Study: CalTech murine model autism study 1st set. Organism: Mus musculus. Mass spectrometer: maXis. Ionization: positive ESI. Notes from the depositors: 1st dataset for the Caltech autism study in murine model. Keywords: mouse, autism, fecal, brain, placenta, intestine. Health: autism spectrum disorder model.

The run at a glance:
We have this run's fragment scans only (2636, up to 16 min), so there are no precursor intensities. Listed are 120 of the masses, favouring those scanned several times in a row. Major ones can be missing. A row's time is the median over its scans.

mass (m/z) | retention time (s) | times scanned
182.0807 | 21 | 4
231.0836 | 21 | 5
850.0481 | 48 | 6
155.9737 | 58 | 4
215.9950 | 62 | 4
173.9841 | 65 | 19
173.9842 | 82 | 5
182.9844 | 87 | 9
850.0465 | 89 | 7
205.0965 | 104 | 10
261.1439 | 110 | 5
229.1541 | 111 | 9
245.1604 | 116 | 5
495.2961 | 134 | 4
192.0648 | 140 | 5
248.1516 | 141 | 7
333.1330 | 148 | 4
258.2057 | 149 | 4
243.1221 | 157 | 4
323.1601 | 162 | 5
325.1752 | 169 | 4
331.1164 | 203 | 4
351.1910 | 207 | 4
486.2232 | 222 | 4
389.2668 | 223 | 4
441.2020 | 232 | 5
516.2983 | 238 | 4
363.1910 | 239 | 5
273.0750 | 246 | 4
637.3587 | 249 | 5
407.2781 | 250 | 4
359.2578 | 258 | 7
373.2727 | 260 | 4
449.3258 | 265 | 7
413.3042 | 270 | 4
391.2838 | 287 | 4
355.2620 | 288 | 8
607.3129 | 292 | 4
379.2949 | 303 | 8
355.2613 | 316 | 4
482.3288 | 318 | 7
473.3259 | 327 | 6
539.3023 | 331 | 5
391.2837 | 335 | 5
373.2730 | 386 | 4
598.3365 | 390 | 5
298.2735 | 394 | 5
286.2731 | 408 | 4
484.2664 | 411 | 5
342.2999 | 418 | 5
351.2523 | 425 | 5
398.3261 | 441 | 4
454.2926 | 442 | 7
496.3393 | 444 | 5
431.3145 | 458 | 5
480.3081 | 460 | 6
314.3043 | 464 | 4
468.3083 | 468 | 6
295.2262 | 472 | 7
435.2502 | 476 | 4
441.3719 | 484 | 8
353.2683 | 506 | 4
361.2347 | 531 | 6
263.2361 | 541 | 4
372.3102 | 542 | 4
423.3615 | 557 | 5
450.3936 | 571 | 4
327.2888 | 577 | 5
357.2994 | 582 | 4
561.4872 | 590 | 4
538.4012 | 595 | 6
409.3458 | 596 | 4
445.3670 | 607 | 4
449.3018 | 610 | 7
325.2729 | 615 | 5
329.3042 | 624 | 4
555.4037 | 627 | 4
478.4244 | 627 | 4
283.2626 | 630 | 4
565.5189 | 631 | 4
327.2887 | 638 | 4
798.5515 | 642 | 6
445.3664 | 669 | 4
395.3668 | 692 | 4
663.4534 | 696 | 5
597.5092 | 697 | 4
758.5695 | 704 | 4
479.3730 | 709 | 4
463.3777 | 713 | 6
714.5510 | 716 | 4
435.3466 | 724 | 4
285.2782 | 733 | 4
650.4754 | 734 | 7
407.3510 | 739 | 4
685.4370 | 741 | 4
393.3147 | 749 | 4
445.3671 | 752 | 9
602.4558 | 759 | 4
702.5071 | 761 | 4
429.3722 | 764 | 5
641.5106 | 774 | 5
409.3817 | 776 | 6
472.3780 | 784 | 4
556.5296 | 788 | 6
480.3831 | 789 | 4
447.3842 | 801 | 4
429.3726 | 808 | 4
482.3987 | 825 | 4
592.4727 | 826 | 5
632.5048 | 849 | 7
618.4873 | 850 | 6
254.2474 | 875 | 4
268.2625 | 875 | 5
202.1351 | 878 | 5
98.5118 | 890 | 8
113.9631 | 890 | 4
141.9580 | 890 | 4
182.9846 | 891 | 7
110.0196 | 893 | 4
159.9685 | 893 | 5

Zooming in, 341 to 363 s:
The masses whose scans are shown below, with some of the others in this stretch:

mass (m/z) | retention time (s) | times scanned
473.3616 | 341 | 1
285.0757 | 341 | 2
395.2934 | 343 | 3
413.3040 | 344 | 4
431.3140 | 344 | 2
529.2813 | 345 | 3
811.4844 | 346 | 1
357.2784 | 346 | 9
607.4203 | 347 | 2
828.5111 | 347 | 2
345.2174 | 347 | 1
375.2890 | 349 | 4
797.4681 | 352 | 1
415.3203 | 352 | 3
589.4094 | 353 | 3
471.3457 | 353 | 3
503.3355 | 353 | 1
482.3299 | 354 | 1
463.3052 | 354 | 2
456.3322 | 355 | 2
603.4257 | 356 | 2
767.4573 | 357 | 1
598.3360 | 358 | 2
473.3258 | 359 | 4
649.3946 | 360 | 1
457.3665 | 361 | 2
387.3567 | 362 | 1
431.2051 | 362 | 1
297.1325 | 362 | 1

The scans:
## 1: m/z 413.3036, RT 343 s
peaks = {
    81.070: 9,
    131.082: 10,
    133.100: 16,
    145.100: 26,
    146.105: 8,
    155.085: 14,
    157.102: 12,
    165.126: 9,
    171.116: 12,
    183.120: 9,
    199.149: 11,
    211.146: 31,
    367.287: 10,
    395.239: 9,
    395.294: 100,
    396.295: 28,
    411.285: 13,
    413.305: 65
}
Ion C27H41O3+, likely [M+H]+ of C27H40O3; structure open. Estimated probability 0.86.
Peak formulas, by exact mass:
81.070: C6H9+
133.100: C10H13+
145.100: C11H13+
155.085: C12H11+
165.126: C11H17O+
171.116: C13H15+
395.294: C27H39O2+ (H2O lost)
413.305: C27H41O3+ precursor
Candidates for C27H40O3 [M+H]+, with the chance of each:
Calcipotriol, C=C1C(=CC=C2CCCC3(C)C2CCC3C(C)C=CC(O)C2CC2)CC(O)CC1O (0.29)
C=C1C(=CC=C2CCCC3(C)C2CCC3C(C)C=CC=C(C)CO)CC(O)CC1O (0.04)
CC1=C(C=CC2=CCCC3(C)C2CCC3C(C)C=CC(O)C2CC2)CC(O)CC1O (0.03)
other (0.64)

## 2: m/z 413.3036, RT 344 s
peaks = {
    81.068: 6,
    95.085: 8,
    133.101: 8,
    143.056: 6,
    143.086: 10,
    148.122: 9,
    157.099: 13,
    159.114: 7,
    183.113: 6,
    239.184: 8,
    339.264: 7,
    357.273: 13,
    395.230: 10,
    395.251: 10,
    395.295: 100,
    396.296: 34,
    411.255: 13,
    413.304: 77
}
Ion C27H41O3+, likely [M+H]+ of C27H40O3; structure open.

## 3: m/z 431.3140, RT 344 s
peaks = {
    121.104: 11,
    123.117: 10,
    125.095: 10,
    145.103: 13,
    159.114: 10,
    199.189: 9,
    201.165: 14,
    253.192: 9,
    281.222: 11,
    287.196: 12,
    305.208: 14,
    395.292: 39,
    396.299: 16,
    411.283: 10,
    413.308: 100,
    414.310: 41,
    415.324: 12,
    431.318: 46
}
The ion is C27H43O4+.

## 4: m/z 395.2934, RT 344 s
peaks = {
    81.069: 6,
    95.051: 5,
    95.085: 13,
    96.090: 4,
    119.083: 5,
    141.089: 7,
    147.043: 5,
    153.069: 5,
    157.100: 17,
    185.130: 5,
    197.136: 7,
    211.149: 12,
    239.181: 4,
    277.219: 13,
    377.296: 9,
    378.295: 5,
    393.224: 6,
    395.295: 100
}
Ion formula probably C27H39O2+.

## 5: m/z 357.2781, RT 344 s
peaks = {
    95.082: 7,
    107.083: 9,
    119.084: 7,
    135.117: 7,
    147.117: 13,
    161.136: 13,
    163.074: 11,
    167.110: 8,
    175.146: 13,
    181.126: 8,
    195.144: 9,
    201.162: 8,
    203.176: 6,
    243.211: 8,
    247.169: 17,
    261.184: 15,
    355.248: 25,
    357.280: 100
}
By mass alone: 147.117 C11H15+, 119.084 C9H11+.

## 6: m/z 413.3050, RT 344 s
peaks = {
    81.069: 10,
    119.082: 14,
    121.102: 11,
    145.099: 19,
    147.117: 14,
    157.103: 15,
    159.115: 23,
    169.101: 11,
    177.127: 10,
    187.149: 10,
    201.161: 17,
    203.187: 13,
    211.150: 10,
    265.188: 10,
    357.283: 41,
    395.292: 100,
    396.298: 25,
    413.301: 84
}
By mass alone: 169.101 C13H13+, 81.069 C6H9+.

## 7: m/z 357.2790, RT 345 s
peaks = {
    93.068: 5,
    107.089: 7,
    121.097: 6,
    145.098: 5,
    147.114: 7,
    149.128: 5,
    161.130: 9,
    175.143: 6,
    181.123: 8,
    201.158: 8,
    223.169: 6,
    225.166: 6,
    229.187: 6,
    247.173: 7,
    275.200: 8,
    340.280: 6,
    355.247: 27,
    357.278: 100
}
The ion is C24H37O2+. A better scan would help confirm this.

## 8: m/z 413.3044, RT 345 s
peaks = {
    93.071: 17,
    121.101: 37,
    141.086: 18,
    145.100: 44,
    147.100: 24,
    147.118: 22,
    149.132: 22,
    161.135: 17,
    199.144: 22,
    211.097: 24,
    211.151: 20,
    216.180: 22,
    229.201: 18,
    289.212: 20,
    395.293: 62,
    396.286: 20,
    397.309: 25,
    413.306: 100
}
The ion is C27H41O3+.

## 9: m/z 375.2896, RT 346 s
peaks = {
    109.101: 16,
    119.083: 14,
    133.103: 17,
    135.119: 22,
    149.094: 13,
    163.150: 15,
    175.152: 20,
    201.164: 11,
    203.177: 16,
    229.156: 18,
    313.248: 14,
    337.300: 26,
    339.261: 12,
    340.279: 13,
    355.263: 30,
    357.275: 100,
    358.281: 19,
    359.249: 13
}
Ion formula probably C24H39O3+. Some main peaks are unassigned, so the spectrum may be mixed.

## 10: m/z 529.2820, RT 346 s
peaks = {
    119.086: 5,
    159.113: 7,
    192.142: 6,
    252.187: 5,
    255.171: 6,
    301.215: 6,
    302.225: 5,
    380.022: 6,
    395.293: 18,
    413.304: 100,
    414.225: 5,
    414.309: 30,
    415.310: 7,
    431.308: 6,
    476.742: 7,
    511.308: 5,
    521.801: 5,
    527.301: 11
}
The ion is C27H45O8S+. Some main peaks are unassigned, so the spectrum may be mixed.

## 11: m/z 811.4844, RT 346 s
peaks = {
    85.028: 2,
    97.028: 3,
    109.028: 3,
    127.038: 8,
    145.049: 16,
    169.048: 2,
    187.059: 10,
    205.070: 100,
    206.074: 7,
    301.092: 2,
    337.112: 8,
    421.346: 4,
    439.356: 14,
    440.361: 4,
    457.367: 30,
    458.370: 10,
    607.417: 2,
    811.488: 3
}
Ion C43H71O14+, likely [M+H]+ of C43H70O14; structure open. Estimated probability 0.92.
Peak formulas, by exact mass:
127.038: C6H7O3+
145.049: C6H9O4+
187.059: C8H11O5+
205.070: C8H13O6+
337.112: C13H21O10+
439.356: C30H47O2+
457.367: C30H49O3+
811.488: C43H71O14+ precursor

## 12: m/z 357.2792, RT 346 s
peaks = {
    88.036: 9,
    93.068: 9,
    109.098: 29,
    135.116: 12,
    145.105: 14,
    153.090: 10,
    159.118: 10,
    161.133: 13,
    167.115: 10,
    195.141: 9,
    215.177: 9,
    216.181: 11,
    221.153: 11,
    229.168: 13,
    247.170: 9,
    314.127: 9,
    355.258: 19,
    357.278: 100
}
The ion is C24H37O2+. A better scan would help confirm this.

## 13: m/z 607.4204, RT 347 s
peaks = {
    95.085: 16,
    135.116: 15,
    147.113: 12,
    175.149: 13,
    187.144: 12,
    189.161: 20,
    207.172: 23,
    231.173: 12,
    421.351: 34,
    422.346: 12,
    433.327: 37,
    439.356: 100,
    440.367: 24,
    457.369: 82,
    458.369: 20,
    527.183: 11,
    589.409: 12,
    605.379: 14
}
The ion is C35H59O8+.

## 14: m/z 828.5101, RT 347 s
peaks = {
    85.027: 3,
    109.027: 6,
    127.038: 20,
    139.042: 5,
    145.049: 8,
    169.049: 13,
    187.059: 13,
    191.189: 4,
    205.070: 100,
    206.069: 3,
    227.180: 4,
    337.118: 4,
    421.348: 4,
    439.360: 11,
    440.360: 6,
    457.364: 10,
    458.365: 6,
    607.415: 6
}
Comes out with scan 11, and together they fit one molecule, C43H70O14, as [M+H]+ there and [M+NH4]+ here. The ion is then C43H74NO14+.
Peak formulas, by exact mass:
127.038: C6H7O3+
145.049: C6H9O4+
169.049: C8H9O4+
205.070: C8H13O6+

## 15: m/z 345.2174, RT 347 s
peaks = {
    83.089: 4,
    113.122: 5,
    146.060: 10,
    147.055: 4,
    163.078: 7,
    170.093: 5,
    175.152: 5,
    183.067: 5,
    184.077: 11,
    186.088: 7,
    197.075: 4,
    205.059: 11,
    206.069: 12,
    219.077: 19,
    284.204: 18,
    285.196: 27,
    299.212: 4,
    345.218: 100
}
Losses from the precursor: CH2O2 to 299.212, C2H4O2 to 285.196.

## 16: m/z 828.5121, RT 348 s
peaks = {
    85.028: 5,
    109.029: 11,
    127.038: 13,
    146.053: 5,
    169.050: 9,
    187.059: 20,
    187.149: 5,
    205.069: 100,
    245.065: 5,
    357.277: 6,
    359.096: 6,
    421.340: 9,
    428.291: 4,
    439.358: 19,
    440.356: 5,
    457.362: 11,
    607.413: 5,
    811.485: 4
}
Appears at about the same time as scan 11, and the two masses fit one molecule, C43H70O14, as [M+H]+ there and [M+NH4]+ here. The ion is then C43H74NO14+.
Peak formulas, by exact mass:
85.028: C4H5O2+
169.050: C8H9O4+
187.059: C8H11O5+
187.149: C14H19+
205.069: C8H13O6+
245.065: C10H13O7+
357.277: C24H37O2+
359.096: C15H19O10+
811.485: C43H71O14+ (NH3 lost)

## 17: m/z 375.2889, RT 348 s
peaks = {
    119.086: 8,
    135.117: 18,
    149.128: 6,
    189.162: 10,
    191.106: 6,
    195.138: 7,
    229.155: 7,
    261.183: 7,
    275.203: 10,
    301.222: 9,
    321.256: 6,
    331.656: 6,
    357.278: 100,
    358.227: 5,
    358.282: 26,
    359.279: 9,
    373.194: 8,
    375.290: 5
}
The ion is C24H39O3+. Estimated probability 1.00. Likely class: Steroids and steroid derivatives.
Peak formulas, by exact mass:
119.086: C9H11+
191.106: C12H15O2+
195.138: C12H19O2+
321.256: C24H33+ (3 H2O lost)
357.278: C24H37O2+ (H2O lost)
375.290: C24H39O3+ precursor
Candidates for C24H38O3 [M+H]+, with the chance of each:
CC(CCC(=O)O)C1CC(=O)C2C3CCC4CCCCC4(C)C3CCC12C (0.10)
CC(CCC(=O)O)C1CCC2C3C(=O)CC4CCCCC4(C)C3CCC12C (0.05)
CC(CCC(=O)O)C1CCC2C3CC(=O)C4CCCCC4(C)C3CCC12C (0.04)
other (0.81)

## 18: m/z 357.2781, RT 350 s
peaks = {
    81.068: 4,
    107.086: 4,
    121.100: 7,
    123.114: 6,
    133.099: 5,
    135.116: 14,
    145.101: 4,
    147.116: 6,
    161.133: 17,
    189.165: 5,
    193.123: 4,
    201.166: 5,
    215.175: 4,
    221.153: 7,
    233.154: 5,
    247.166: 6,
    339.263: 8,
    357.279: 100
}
The ion is C24H37O2+.

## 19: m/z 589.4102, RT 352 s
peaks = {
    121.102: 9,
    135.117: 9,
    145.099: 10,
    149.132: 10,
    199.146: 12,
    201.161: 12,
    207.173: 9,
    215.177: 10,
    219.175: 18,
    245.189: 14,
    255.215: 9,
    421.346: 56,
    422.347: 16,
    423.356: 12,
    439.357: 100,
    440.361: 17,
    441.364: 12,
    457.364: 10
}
Ion formula probably C35H57O7+. This ion alone may not settle the call. Estimated probability 0.55.
Peak formulas, by exact mass:
135.117: C10H15+
149.132: C11H17+
207.173: C14H23O+
245.189: C17H25O+
421.346: C30H45O+
439.357: C30H47O2+

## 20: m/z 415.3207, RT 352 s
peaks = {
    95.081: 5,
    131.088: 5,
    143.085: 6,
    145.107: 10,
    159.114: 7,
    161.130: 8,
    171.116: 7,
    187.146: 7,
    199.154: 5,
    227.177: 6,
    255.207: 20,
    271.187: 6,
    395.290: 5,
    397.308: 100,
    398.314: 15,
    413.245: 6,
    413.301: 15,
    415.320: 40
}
The ion is C27H43O3+. Estimated probability 0.99.
Peak formulas, by exact mass:
143.085: C11H11+
171.116: C13H15+
397.308: C27H41O2+ (H2O lost)
415.320: C27H43O3+ precursor

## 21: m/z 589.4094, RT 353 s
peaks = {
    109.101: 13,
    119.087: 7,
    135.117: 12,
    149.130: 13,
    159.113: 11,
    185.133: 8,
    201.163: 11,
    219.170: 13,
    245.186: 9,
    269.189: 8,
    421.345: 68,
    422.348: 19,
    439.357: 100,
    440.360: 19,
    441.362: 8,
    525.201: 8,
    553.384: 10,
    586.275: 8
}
The ion is C35H57O7+. A better scan would help confirm this. Estimated probability 0.95.
Peak formulas, by exact mass:
109.101: C8H13+
185.133: C14H17+
201.163: C15H21+
269.189: C19H25O+
421.345: C30H45O+
439.357: C30H47O2+

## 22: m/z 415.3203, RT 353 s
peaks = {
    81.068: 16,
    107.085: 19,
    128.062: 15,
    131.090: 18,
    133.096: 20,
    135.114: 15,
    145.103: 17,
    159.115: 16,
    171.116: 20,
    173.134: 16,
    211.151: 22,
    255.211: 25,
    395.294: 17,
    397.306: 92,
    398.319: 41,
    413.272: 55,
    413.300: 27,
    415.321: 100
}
The ion is C27H43O3+.

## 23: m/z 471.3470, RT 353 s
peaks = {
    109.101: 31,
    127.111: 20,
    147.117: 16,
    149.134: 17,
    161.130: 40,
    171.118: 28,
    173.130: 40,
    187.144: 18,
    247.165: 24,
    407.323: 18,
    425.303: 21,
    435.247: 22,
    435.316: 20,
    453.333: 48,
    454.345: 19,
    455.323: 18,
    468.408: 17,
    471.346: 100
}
The ion is C30H47O4+. Some main peaks are unassigned, so the spectrum may be mixed.

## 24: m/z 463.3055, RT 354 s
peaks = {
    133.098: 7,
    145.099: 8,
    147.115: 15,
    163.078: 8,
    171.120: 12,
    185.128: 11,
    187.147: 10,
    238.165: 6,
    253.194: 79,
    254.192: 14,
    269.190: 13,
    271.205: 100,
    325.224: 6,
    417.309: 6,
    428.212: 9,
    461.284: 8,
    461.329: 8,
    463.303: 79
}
Ion formula probably C27H43O6+. Estimated probability 0.71.
Peak formulas, by exact mass:
187.147: C14H19+
253.194: C19H25+
269.190: C19H25O+
271.205: C19H27O+
463.303: C27H43O6+ precursor

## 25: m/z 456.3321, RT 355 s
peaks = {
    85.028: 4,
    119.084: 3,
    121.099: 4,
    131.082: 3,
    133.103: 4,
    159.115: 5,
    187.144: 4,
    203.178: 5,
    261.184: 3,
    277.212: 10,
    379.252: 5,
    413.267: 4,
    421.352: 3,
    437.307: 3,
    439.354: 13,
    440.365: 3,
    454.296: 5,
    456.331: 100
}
By mass alone: 85.028 C4H5O2+.

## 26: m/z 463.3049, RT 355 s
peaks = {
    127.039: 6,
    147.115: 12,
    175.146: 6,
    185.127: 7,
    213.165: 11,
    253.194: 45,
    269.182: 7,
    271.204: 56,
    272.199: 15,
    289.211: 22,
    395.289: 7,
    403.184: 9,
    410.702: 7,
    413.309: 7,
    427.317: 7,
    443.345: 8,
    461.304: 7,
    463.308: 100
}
By mass alone: 127.039 C6H7O3+.

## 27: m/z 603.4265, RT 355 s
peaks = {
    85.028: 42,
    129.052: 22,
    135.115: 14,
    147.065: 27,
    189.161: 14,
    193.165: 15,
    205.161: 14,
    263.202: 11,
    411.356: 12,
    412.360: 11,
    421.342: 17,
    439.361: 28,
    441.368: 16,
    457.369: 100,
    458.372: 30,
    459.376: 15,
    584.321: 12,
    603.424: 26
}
Losses from the precursor: C6H10O4 to 457.369. By mass alone: 85.028 C4H5O2+.

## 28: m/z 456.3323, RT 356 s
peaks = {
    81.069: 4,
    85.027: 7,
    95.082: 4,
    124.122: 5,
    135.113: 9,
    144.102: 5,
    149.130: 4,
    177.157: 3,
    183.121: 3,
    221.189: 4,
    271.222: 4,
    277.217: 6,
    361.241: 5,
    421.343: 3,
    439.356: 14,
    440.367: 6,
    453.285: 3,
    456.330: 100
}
CAR 18:2;O2, C25H45NO6, [M+H]+; acylcarnitine by its class-specific fragments.
Peak formulas, by exact mass:
81.069: C6H9+
85.027: C4H5O2+
144.102: C7H14NO2+
221.189: C15H25O+
277.217: C18H29O2+
456.330: C25H46NO6+ precursor

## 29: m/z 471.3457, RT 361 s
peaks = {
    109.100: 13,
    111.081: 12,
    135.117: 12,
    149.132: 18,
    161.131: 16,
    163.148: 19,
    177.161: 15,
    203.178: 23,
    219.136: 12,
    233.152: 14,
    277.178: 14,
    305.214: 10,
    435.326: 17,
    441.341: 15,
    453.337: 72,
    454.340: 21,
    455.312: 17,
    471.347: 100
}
Ion C30H47O4+, likely [M+H]+ of C30H46O4; structure open. Estimated probability 0.89.
Peak formulas, by exact mass:
109.100: C8H13+
135.117: C10H15+
149.132: C11H17+
161.131: C12H17+
163.148: C12H19+
233.152: C15H21O2+
277.178: C17H25O3+
435.326: C30H43O2+ (2 H2O lost)
453.337: C30H45O3+ (H2O lost)
471.347: C30H47O4+ precursor

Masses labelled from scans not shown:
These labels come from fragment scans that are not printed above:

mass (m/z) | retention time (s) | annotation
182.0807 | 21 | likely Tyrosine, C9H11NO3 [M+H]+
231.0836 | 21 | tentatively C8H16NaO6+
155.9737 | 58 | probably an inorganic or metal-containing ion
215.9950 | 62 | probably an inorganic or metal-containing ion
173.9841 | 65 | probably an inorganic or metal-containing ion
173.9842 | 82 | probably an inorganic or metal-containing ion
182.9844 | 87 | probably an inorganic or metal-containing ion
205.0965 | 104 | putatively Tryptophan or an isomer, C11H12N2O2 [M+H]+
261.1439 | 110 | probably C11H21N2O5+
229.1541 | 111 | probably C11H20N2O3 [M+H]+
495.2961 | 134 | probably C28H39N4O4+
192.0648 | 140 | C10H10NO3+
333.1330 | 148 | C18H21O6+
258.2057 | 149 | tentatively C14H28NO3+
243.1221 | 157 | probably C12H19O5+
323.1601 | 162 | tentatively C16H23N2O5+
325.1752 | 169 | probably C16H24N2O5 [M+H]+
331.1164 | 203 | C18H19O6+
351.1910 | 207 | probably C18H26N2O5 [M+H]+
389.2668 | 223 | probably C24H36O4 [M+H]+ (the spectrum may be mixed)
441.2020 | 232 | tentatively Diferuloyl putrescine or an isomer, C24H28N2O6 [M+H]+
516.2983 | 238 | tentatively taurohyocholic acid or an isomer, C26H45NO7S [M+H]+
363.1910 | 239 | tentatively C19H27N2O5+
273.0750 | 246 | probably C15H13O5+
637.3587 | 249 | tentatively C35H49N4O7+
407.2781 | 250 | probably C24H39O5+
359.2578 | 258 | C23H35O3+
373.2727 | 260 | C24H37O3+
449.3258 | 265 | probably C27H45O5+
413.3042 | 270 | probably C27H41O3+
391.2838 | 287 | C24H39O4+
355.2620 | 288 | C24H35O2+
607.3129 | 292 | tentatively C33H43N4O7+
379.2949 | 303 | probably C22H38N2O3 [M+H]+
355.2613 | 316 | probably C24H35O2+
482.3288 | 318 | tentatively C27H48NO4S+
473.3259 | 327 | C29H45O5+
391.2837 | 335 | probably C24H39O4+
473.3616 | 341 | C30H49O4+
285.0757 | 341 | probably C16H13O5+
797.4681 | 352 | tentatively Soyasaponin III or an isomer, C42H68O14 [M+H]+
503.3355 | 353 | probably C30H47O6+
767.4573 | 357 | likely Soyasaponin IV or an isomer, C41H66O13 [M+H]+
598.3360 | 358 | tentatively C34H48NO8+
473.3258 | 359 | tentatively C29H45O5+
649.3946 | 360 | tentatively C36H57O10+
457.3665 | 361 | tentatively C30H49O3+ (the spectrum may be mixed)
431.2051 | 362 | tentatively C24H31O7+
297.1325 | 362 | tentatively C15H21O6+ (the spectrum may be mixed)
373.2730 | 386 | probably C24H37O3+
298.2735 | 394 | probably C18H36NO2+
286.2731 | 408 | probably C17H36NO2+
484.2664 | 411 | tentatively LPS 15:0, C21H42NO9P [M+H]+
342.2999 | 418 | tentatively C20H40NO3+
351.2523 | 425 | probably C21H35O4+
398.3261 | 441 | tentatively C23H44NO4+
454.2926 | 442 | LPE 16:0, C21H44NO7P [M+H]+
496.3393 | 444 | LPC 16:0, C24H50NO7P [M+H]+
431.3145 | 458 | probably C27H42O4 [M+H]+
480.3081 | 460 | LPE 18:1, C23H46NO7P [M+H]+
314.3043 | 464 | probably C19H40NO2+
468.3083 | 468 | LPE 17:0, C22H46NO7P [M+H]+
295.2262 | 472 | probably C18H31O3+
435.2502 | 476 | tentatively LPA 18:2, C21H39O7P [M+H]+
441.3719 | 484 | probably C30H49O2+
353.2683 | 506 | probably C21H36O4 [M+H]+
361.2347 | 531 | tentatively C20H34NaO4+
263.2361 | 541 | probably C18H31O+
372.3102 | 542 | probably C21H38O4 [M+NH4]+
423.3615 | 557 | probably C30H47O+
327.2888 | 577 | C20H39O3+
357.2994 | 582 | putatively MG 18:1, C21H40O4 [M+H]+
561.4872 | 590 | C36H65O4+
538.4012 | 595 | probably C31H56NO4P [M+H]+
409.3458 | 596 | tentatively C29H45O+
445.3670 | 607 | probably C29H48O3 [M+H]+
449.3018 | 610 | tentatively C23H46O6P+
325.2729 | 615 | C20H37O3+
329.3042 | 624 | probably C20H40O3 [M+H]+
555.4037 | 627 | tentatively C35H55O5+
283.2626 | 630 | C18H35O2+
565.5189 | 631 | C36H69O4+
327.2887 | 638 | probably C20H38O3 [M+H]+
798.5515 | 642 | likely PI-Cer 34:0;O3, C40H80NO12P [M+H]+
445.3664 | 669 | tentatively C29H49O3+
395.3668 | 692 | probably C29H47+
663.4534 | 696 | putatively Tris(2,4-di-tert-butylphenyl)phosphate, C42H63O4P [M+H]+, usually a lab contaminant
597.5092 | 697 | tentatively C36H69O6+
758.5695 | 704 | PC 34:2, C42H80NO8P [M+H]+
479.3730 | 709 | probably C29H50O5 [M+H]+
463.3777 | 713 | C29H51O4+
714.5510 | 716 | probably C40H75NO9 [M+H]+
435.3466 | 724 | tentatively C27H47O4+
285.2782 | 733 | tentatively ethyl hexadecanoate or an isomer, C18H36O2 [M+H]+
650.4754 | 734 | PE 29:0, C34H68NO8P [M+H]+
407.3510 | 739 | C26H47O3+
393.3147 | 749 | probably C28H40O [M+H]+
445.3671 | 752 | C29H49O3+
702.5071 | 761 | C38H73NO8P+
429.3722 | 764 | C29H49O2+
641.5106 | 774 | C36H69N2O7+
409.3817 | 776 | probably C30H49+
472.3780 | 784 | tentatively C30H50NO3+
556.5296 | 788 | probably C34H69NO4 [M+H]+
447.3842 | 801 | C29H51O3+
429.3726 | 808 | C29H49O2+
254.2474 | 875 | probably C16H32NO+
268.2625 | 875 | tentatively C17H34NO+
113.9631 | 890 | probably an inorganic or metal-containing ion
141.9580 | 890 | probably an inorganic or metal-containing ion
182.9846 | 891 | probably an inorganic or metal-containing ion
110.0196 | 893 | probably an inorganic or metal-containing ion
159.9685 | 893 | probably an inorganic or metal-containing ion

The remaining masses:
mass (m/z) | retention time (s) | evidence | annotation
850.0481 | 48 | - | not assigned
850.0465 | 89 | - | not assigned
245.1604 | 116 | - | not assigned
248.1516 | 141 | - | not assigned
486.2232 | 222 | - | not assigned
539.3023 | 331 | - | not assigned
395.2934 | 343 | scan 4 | tentatively C27H39O2+
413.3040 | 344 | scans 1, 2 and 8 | probably C27H40O3 [M+H]+
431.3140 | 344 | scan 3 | probably C27H43O4+
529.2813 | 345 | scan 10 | probably C27H45O8S+ (the spectrum may be mixed)
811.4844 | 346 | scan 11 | probably C43H70O14 [M+H]+
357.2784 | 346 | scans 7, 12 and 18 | probably C24H37O2+
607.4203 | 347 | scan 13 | probably C35H59O8+
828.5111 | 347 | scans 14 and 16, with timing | probably [M+NH4]+ of the molecule that gives 811.4844 (C43H70O14)
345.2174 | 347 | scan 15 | not assigned
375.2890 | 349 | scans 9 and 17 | tentatively C24H39O3+ (the spectrum may be mixed)
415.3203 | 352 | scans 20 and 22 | C27H43O3+
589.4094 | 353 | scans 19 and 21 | tentatively C35H57O7+
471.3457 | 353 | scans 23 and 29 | probably C30H46O4 [M+H]+
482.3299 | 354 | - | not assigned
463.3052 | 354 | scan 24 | tentatively C27H43O6+
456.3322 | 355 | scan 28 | CAR 18:2;O2, C25H45NO6 [M+H]+
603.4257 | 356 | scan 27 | not assigned
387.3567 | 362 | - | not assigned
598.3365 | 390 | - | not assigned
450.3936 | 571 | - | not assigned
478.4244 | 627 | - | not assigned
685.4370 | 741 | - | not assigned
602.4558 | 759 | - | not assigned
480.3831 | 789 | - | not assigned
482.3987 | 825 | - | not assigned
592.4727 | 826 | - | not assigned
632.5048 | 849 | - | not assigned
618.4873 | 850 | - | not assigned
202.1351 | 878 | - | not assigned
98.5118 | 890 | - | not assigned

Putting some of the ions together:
- At 346 s, 2 masses probably come from one molecule, C43H70O14: 811.4844 [M+H]+ and 828.5111 [M+NH4]+.